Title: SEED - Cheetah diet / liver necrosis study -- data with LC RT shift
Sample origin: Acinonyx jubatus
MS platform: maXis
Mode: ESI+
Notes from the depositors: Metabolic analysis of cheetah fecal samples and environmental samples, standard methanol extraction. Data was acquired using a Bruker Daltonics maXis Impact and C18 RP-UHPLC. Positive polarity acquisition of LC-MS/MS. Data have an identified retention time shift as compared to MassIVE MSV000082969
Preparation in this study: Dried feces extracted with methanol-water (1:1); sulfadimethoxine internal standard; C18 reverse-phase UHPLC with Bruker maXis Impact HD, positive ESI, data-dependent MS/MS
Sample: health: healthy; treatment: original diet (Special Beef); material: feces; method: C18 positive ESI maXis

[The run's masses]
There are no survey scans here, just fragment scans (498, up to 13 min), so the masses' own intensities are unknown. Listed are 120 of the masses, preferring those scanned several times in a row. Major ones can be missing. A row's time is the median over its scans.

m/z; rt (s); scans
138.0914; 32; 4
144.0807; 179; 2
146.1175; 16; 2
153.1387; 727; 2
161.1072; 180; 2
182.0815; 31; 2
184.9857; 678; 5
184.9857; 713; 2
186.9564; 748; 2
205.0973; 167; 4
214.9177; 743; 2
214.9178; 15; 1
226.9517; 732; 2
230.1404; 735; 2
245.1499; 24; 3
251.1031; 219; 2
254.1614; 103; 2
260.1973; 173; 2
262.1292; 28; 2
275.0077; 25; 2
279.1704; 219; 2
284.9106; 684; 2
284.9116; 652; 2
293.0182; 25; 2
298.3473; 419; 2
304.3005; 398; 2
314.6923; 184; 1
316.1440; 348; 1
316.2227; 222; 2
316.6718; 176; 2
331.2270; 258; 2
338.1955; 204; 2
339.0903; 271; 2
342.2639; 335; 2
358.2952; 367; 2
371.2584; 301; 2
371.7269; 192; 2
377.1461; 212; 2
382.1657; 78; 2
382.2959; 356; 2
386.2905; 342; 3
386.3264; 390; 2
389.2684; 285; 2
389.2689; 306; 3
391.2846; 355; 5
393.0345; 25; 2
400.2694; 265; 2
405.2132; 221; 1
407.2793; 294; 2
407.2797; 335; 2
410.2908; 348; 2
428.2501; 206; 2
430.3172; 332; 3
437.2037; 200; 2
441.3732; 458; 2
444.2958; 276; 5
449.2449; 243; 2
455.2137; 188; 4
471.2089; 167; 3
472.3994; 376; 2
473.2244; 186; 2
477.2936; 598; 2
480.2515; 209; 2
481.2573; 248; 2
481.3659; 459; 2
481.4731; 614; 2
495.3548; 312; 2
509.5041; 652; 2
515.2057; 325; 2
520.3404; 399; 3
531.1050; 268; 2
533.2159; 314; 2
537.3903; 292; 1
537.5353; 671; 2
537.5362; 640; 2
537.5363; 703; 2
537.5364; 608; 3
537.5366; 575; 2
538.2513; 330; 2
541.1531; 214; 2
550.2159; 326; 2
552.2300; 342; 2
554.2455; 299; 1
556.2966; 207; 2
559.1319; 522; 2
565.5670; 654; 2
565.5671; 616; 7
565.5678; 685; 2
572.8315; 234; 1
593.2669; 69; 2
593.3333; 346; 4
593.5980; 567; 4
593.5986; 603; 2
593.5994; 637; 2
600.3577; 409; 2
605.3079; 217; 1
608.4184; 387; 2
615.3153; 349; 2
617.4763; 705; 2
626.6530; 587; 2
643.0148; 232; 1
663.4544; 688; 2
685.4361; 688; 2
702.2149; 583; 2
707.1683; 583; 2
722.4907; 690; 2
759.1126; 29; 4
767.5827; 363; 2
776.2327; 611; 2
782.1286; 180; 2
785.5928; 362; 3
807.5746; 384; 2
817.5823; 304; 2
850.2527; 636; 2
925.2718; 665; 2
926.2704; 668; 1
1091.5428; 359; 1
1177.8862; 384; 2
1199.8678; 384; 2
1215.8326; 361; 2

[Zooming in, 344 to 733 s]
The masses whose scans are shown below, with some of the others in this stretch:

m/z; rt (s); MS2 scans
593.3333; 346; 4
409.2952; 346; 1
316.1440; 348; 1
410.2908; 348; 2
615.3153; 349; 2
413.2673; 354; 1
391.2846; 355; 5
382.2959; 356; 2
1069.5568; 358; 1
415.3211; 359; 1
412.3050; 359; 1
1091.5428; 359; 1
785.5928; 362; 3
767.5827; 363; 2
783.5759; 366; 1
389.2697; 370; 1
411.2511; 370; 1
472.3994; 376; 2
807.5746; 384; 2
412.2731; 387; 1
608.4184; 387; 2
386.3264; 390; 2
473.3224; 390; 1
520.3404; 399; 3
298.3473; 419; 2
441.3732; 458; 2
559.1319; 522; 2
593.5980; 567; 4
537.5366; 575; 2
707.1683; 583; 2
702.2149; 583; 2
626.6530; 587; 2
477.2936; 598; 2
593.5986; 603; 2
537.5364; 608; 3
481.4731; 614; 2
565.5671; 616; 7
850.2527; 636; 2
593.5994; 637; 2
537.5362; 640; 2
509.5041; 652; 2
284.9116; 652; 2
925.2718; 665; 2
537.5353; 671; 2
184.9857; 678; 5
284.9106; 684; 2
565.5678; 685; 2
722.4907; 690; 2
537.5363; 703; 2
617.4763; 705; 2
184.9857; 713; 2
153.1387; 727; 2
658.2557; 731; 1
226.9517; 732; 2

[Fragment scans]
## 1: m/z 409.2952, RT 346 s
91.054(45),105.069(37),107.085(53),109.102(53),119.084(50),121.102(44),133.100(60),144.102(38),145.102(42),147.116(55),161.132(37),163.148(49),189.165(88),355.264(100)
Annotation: Composition C24H41O5+; not identified further. Estimated probability 0.97. Class: Steroids and steroid derivatives. This scan alone may not settle the call.
Fragment ions:
  91.054 C7H7+
  105.069 C8H9+
  107.085 C8H11+
  109.102 C8H13+
  145.102 C11H13+
  147.116 C11H15+
  161.132 C12H17+
  163.148 C12H19+
  355.264 C24H35O2+ (loss of 3 H2O)

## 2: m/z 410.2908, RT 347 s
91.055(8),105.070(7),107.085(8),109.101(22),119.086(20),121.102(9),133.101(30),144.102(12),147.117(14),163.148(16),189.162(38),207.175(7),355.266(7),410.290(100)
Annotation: Ion C23H40NO5+, likely [M+H]+ of C23H39NO5; structure open. Estimated probability 0.78.
Fragment ions:
  105.070 C8H9+
  107.085 C8H11+
  109.101 C8H13+
  119.086 C9H11+
  121.102 C9H13+
  133.101 C10H13+
  144.102 C7H14NO2+
  147.117 C11H15+
  163.148 C12H19+
  207.175 C14H23O+
  410.290 precursor

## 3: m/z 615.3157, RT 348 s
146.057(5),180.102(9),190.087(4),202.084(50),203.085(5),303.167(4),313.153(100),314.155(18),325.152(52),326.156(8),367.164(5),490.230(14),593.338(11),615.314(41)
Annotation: [M+Na]+ of C33H44N4O6, probably Urobilinogen, CCC1=C(C)C(Cc2[nH]c(Cc3[nH]c(CC4NC(=O)C(C)=C4CC)c(C)c3CCC(=O)O)c(CCC(=O)O)c2C)NC1=O. Estimated probability 0.71. Class: Tetrapyrroles and derivatives.
Structure candidates for C33H44N4O6 [M+Na]+, most likely first:
  Urobilinogen, CCC1=C(C)C(Cc2[nH]c(Cc3[nH]c(CC4NC(=O)C(C)=C4CC)c(C)c3CCC(=O)O)c(CCC(=O)O)c2C)NC1=O 0.71
  CCC1=C(C)C(Cc2[nH]c(Cc3[nH]c(CC4NC(=O)C(CC)=C4C)c(C)c3CCC(=O)O)c(CCC(=O)O)c2C)NC1=O 0.08
  something else 0.21
Fragment ions:
  146.057 C7H9NNaO+
  180.102 C10H14NO2+
  190.087 C11H12NO2+
  202.084 C10H13NNaO2+
  313.153 C16H22N2NaO3+
  325.152 C17H22N2NaO3+
  490.230 C26H33N3NaO5+ (loss of C7H11NO)
  615.314 precursor

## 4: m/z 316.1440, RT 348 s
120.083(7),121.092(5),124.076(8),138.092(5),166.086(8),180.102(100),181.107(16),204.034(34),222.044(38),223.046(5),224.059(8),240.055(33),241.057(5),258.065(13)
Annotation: Reads as calcium adduct ion (CaC13H26NO5+). Estimated probability 0.51.

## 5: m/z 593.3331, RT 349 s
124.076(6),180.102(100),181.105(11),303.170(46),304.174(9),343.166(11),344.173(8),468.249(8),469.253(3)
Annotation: Comes out with scan 3, and the two masses fit one molecule, C33H44N4O6, as [M+Na]+ there and [M+H]+ here. Tentatively Urobilinogen, CCC1=C(C)C(Cc2[nH]c(Cc3[nH]c(CC4NC(=O)C(C)=C4CC)c(C)c3CCC(=O)O)c(CCC(=O)O)c2C)NC1=O (C33H44N4O6, [M+H]+). Estimated probability 0.69. Class: Tetrapyrroles and derivatives.
Structure candidates for C33H44N4O6 [M+H]+, most likely first:
  Urobilinogen, CCC1=C(C)C(Cc2[nH]c(Cc3[nH]c(CC4NC(=O)C(C)=C4CC)c(C)c3CCC(=O)O)c(CCC(=O)O)c2C)NC1=O 0.69
  CCC1=C(C)C(Cc2[nH]c(Cc3[nH]c(CC4NC(=O)C(CC)=C4C)c(C)c3CCC(=O)O)c(CCC(=O)O)c2C)NC1=O 0.06
  something else 0.25
Fragment ions:
  124.076 C7H10NO+
  180.102 C10H14NO2+
  303.170 C17H23N2O3+
  343.166 C19H23N2O4+
  468.249 C26H34N3O5+ (loss of C7H11NO)

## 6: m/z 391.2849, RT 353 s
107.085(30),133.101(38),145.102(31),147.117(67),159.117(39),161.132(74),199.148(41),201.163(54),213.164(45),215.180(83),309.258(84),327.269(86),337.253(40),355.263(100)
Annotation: 12-Ketolithocholic acid, C24H38O4, [M+H]+, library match (level 2). SMILES C1(=O)CC2C(CCC3CC(O)CCC32C)C2CCC(C(C)CCC(=O)O)C12C. Compound class: Lipids and lipid-like molecules / Steroids and steroid derivatives.
Fragment ions:
  107.085 C8H11+
  133.101 C10H13+
  145.102 C11H13+
  147.117 C11H15+
  159.117 C12H15+
  161.132 C12H17+
  199.148 C15H19+ (loss of C9H20O4)
  201.163 C15H21+ (loss of C9H18O4)
  213.164 C16H21+ (loss of C8H18O4)
  215.180 C16H23+ (loss of C8H16O4)
  309.258 C23H33+
  327.269 C23H35O+ (loss of CH2O2 + H2O)
  337.253 C24H33O+ (loss of 3 H2O)
  355.263 C24H35O2+ (loss of 2 H2O)

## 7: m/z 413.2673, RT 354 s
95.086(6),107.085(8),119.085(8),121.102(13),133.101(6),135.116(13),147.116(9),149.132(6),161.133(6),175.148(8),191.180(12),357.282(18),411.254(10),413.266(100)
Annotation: Comes out with scan 6, and together they fit one molecule, C24H38O4, as [M+H]+ there and [M+Na]+ here. So this ion is probably C24H38NaO4+.
Structure candidates for C24H38O4 [M+Na]+, most likely first:
  CC(CCC(=O)O)C1CCC2C3CC(=O)C4CC(O)CCC4(C)C3CCC12C 0.10
  7alpha-hydroxy-3-oxo-5beta-cholan-24-oate, CC(CCC(=O)O)C1CCC2C3C(O)CC4CC(=O)CCC4(C)C3CCC12C 0.08
  Apocholic acid, CC(CCC(=O)O)C1CCC2=C3CCC4CC(O)CCC4(C)C3CC(O)C21C 0.08
  something else 0.74
Fragment ions:
  95.086 C7H11+
  107.085 C8H11+
  119.085 C9H11+
  121.102 C9H13+
  133.101 C10H13+
  135.116 C10H15+
  147.116 C11H15+
  149.132 C11H17+
  161.133 C12H17+
  175.148 C13H19+
  191.180 C14H23+
  413.266 precursor

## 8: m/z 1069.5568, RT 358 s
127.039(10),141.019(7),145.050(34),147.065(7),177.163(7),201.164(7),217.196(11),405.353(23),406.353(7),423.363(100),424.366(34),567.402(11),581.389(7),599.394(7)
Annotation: [M+H]+ of C54H84O21; probably Soyasaponin bg, CC1=C(O)C(=O)CC(OC2CC(C)(C)CC3C4=CCC5C6(C)CCC(OC7OC(C(=O)O)C(O)C(O)C7OC7OC(CO)C(O)C(O)C7OC7OC(C)C(O)C(O)C7O)C(C)(CO)C6CCC5(C)C4(C)CCC23C)O1 or a near isomer. Estimated probability 0.71.
Fragment ions:
  127.039 C6H7O3+
  141.019 C6H5O4+
  145.050 C6H9O4+
  147.065 C6H11O4+
  201.164 C15H21+
  217.196 C16H25+
  405.353 C30H45+
  423.363 C30H47O+
  599.394 C36H55O7+

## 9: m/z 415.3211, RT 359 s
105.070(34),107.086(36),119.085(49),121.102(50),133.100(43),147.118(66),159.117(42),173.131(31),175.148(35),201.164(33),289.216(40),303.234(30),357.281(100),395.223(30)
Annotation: Ion C27H43O3+, likely [M+H-2H2O]+ of C27H46O5; structure open. This scan alone may not settle the call. Estimated probability 0.78.
Structure candidates for C27H42O3 [M+H]+, most likely first:
  diosgenin, CC1CCC2(OC1)OC1CC3C4CC=C5CC(O)CCC5(C)C4CCC3(C)C1C2C 0.18
  CC(CCCC(C)C1CCC2C3=CC=C4CC(O)CCC4(C)C3CCC21C)C(=O)O 0.04
  something else 0.78
Fragment ions:
  105.070 C8H9+
  107.086 C8H11+
  119.085 C9H11+
  121.102 C9H13+
  147.118 C11H15+
  159.117 C12H15+
  175.148 C13H19+
  201.164 C15H21+
  289.216 C19H29O2+ (loss of C8H14O)

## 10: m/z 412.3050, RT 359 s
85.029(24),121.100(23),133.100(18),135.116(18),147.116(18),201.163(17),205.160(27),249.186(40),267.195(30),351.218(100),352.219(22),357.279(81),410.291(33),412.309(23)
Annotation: Best ion formula, uncertain: C23H42NO5+. This scan alone may not settle the call.

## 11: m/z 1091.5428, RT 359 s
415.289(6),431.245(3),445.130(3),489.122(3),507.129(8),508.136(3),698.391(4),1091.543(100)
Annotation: Appears at about the same time as scan 8, and together they fit one molecule, C54H84O21, as [M+H]+ there and [M+Na]+ here. Tentatively Soyasaponin bg, CC1=C(O)C(=O)CC(OC2CC(C)(C)CC3C4=CCC5C6(C)CCC(OC7OC(C(=O)O)C(O)C(O)C7OC7OC(CO)C(O)C(O)C7OC7OC(C)C(O)C(O)C7O)C(C)(CO)C6CCC5(C)C4(C)CCC23C)O1 or a related isomer (C54H84O21, [M+Na]+). This scan alone may not settle the call. Estimated probability 0.66.
Fragment ions:
  445.130 C26H21O7+
  1091.543 precursor

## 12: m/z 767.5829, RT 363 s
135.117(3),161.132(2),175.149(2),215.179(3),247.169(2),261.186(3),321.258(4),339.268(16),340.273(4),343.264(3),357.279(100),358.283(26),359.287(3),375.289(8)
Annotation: Ion C48H79O7+, likely [M+H]+ of C48H78O7; structure open. Estimated probability 0.91. Class: Steroids and steroid derivatives.
Structure candidates for C48H78O7 [M+H]+, most likely first:
  CC(CCC(=O)OC1CCC2(C)C(C1)CC(O)C1C2CCC2(C)C(C(C)CCC(=O)O)CCC12)C1CCC2C3C(O)CC4CC(O)CCC4(C)C3CCC12C 0.12
  CC(CCC(=O)OC1CCC2(C)C(CCC3C2CC(O)C2(C)C(C(C)CCC(=O)O)CCC32)C1)C1CCC2C3CCC4CC(O)CCC4(C)C3CC(O)C12C 0.08
  CC(CCC(=O)O)C1CCC2C3C(O)CC4CC(OC(=O)CCC(C)C5CCC6C7CCC8CC(O)CCC8(C)C7CC(O)C56C)CCC4(C)C3CCC12C 0.03
  CC(CCC(=O)OC1CCC2(C)C(C1)CC(O)C1C2CCC2(C)C(C(C)CCC(=O)O)CCC12)C1CCC2C3CC(O)C4CC(O)CCC4(C)C3CCC12C 0.03
  CC(CCC(=O)OC1CC2CC(O)CCC2(C)C2CCC3(C)C(C(C)CCC(=O)O)CCC3C12)C1CCC2C3C(O)CC4CC(O)CCC4(C)C3CCC12C 0.03
  something else 0.71
Fragment ions:
  339.268 C24H35O+
  357.279 C24H37O2+
  375.289 C24H39O3+

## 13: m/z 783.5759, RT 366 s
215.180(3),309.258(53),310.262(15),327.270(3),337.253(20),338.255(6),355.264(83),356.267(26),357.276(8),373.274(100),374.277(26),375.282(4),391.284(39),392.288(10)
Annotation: Best ion formula, uncertain: C48H79O8+. This scan alone may not settle the call. Estimated probability 0.79.
Fragment ions:
  309.258 C23H33+
  337.253 C24H33O+
  355.264 C24H35O2+
  373.274 C24H37O3+
  391.284 C24H39O4+

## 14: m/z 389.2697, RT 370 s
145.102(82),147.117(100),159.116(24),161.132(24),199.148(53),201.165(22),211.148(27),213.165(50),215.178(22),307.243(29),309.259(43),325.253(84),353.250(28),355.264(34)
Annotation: Tentatively 3,12-Diketocholanic acid, CC(CCC(=O)O)C1CCC2C3CCC4CC(=O)CCC4(C)C3CC(=O)C12C (C24H36O4, [M+H]+). Estimated probability 0.67. Class: Steroids and steroid derivatives.
Structure candidates for C24H36O4 [M+H]+, most likely first:
  3,12-Diketocholanic acid, CC(CCC(=O)O)C1CCC2C3CCC4CC(=O)CCC4(C)C3CC(=O)C12C 0.67
  7,12-Dioxo-5beta-cholan-24-oic acid, CC(CCC(=O)O)C1CCC2C3C(=O)CC4CCCCC4(C)C3CC(=O)C12C 0.03
  something else 0.30
Fragment ions:
  145.102 C11H13+
  147.117 C11H15+
  159.116 C12H15+
  161.132 C12H17+
  199.148 C15H19+ (loss of C9H18O4)
  211.148 C16H19+ (loss of C8H18O4)
  307.243 C23H31+
  325.253 C23H33O+ (loss of CH2O2 + H2O)

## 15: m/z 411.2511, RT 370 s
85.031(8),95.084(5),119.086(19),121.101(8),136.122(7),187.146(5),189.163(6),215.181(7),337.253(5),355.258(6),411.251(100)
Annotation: Elutes with scan 14, and the two masses fit one molecule, C24H36O4, as [M+H]+ there and [M+Na]+ here. So this ion is probably C24H36NaO4+.
Structure candidates for C24H36O4 [M+Na]+, most likely first:
  C=CCC=CCC=CCCCCCCCc1c(O)c(OC)cc(OCC)c1O 0.09
  CCCCOC(=O)C(C)=C1CCC(C)=CCCC2(C)OC2CCC(C)=CC1=O 0.04
  something else 0.87
Fragment ions:
  119.086 C9H11+
  121.101 C9H13+
  189.163 C14H21+
  337.253 C24H33O+
  411.251 precursor

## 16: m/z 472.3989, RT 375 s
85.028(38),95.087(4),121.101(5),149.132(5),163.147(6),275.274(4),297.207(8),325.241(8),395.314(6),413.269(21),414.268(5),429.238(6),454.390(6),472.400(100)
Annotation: Best ion formula, uncertain: C27H54NO5+. This scan alone may not settle the call.

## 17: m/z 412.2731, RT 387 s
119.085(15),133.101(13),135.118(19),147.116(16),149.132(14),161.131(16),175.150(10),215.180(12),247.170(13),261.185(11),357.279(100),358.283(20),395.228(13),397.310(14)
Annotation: Small ions: 149.132 C11H17+, 147.116 C11H15+, 133.101 C10H13+.

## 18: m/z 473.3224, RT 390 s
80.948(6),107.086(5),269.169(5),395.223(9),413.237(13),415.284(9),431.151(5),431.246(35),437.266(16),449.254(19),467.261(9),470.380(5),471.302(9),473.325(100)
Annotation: Ion C27H46NaO5+, likely [M+Na]+ of C27H46O5; structure open.

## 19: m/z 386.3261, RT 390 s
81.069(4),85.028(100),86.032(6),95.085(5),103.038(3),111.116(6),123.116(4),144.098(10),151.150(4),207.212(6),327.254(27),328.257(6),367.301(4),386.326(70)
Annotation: Best ion formula, uncertain: C22H44NO4+. This scan alone may not settle the call. Estimated probability 0.78.
Fragment ions:
  85.028 C4H5O2+
  95.085 C7H11+
  111.116 C8H15+
  327.254 C19H35O4+ (loss of C3H9N)
  386.326 precursor

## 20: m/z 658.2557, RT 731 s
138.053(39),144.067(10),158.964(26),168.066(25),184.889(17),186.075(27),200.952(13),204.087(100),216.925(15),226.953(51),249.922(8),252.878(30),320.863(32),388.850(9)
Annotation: Ion C26H44NO18+, likely [M+H]+ of C26H43NO18; structure open.

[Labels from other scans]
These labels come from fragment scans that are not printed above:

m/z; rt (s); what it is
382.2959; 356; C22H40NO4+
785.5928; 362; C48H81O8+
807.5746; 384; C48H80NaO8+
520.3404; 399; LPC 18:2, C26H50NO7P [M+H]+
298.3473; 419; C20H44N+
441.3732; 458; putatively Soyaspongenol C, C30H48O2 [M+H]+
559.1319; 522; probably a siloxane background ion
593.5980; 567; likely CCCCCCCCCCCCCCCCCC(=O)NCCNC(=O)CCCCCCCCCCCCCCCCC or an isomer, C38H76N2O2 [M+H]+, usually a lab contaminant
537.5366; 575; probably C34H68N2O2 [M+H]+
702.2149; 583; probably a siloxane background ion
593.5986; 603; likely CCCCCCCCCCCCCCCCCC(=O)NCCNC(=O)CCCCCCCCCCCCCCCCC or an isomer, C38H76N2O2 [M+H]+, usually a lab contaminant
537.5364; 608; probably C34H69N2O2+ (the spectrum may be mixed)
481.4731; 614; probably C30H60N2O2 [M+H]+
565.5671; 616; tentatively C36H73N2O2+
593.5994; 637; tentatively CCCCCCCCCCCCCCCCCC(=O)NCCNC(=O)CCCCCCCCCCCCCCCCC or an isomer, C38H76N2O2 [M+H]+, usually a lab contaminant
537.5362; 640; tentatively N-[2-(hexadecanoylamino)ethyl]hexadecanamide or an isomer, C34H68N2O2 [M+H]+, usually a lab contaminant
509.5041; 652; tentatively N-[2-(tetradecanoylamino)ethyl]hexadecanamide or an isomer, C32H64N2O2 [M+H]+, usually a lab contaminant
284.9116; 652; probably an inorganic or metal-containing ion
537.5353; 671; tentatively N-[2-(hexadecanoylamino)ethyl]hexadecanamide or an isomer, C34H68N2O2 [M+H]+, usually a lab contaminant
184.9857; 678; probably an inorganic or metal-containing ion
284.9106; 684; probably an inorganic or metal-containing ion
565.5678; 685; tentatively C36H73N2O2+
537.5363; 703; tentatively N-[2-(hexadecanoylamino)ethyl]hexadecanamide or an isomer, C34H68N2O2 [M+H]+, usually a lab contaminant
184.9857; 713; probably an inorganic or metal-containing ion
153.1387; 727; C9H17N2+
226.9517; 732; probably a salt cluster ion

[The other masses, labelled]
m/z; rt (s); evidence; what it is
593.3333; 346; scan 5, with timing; probably [M+H]+ of the molecule that gives 615.3153 (likely Urobilinogen)
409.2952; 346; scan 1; probably C24H41O5+
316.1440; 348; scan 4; probably a calcium adduct ion
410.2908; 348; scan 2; probably C23H39NO5 [M+H]+
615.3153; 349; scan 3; likely Urobilinogen, C33H44N4O6 [M+Na]+
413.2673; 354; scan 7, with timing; probably [M+Na]+ of the molecule that gives 391.2846 (putatively 12-Ketolithocholic acid)
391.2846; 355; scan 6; putatively 12-Ketolithocholic acid, C24H38O4 [M+H]+
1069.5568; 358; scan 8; likely Soyasaponin bg or an isomer, C54H84O21 [M+H]+
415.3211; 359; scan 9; probably C27H46O5 [M+H-2H2O]+
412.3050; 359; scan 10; tentatively C23H42NO5+
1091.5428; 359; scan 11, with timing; probably [M+Na]+ of the molecule that gives 1069.5568 (likely Soyasaponin bg or an isomer)
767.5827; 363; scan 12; probably C48H78O7 [M+H]+
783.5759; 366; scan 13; tentatively C48H79O8+
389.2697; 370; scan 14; tentatively 3,12-Diketocholanic acid, C24H36O4 [M+H]+
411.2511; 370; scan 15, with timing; probably [M+Na]+ of the molecule that gives 389.2697 (tentatively 3,12-Diketocholanic acid)
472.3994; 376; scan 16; tentatively C27H54NO5+
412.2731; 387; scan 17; no label
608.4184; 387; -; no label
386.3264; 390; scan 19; tentatively C22H44NO4+
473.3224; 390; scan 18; probably C27H46O5 [M+Na]+
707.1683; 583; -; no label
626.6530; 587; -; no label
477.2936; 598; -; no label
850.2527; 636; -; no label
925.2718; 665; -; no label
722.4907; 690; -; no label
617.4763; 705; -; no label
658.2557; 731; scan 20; probably C26H43NO18 [M+H]+

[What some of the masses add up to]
- At 349 s, 2 masses probably come from one molecule, likely Urobilinogen (C33H44N4O6): 615.3153 [M+Na]+ and 593.3333 [M+H]+.
- At 355 s, 2 masses probably come from one molecule, putatively 12-Ketolithocholic acid (C24H38O4): 391.2846 [M+H]+ and 413.2673 [M+Na]+.
- At 358 s, 2 masses probably come from one molecule, likely Soyasaponin bg or an isomer (C54H84O21): 1069.5568 [M+H]+ and 1091.5428 [M+Na]+.
- At 370 s, 2 masses probably come from one molecule, tentatively 3,12-Diketocholanic acid (C24H36O4): 389.2697 [M+H]+ and 411.2511 [M+Na]+.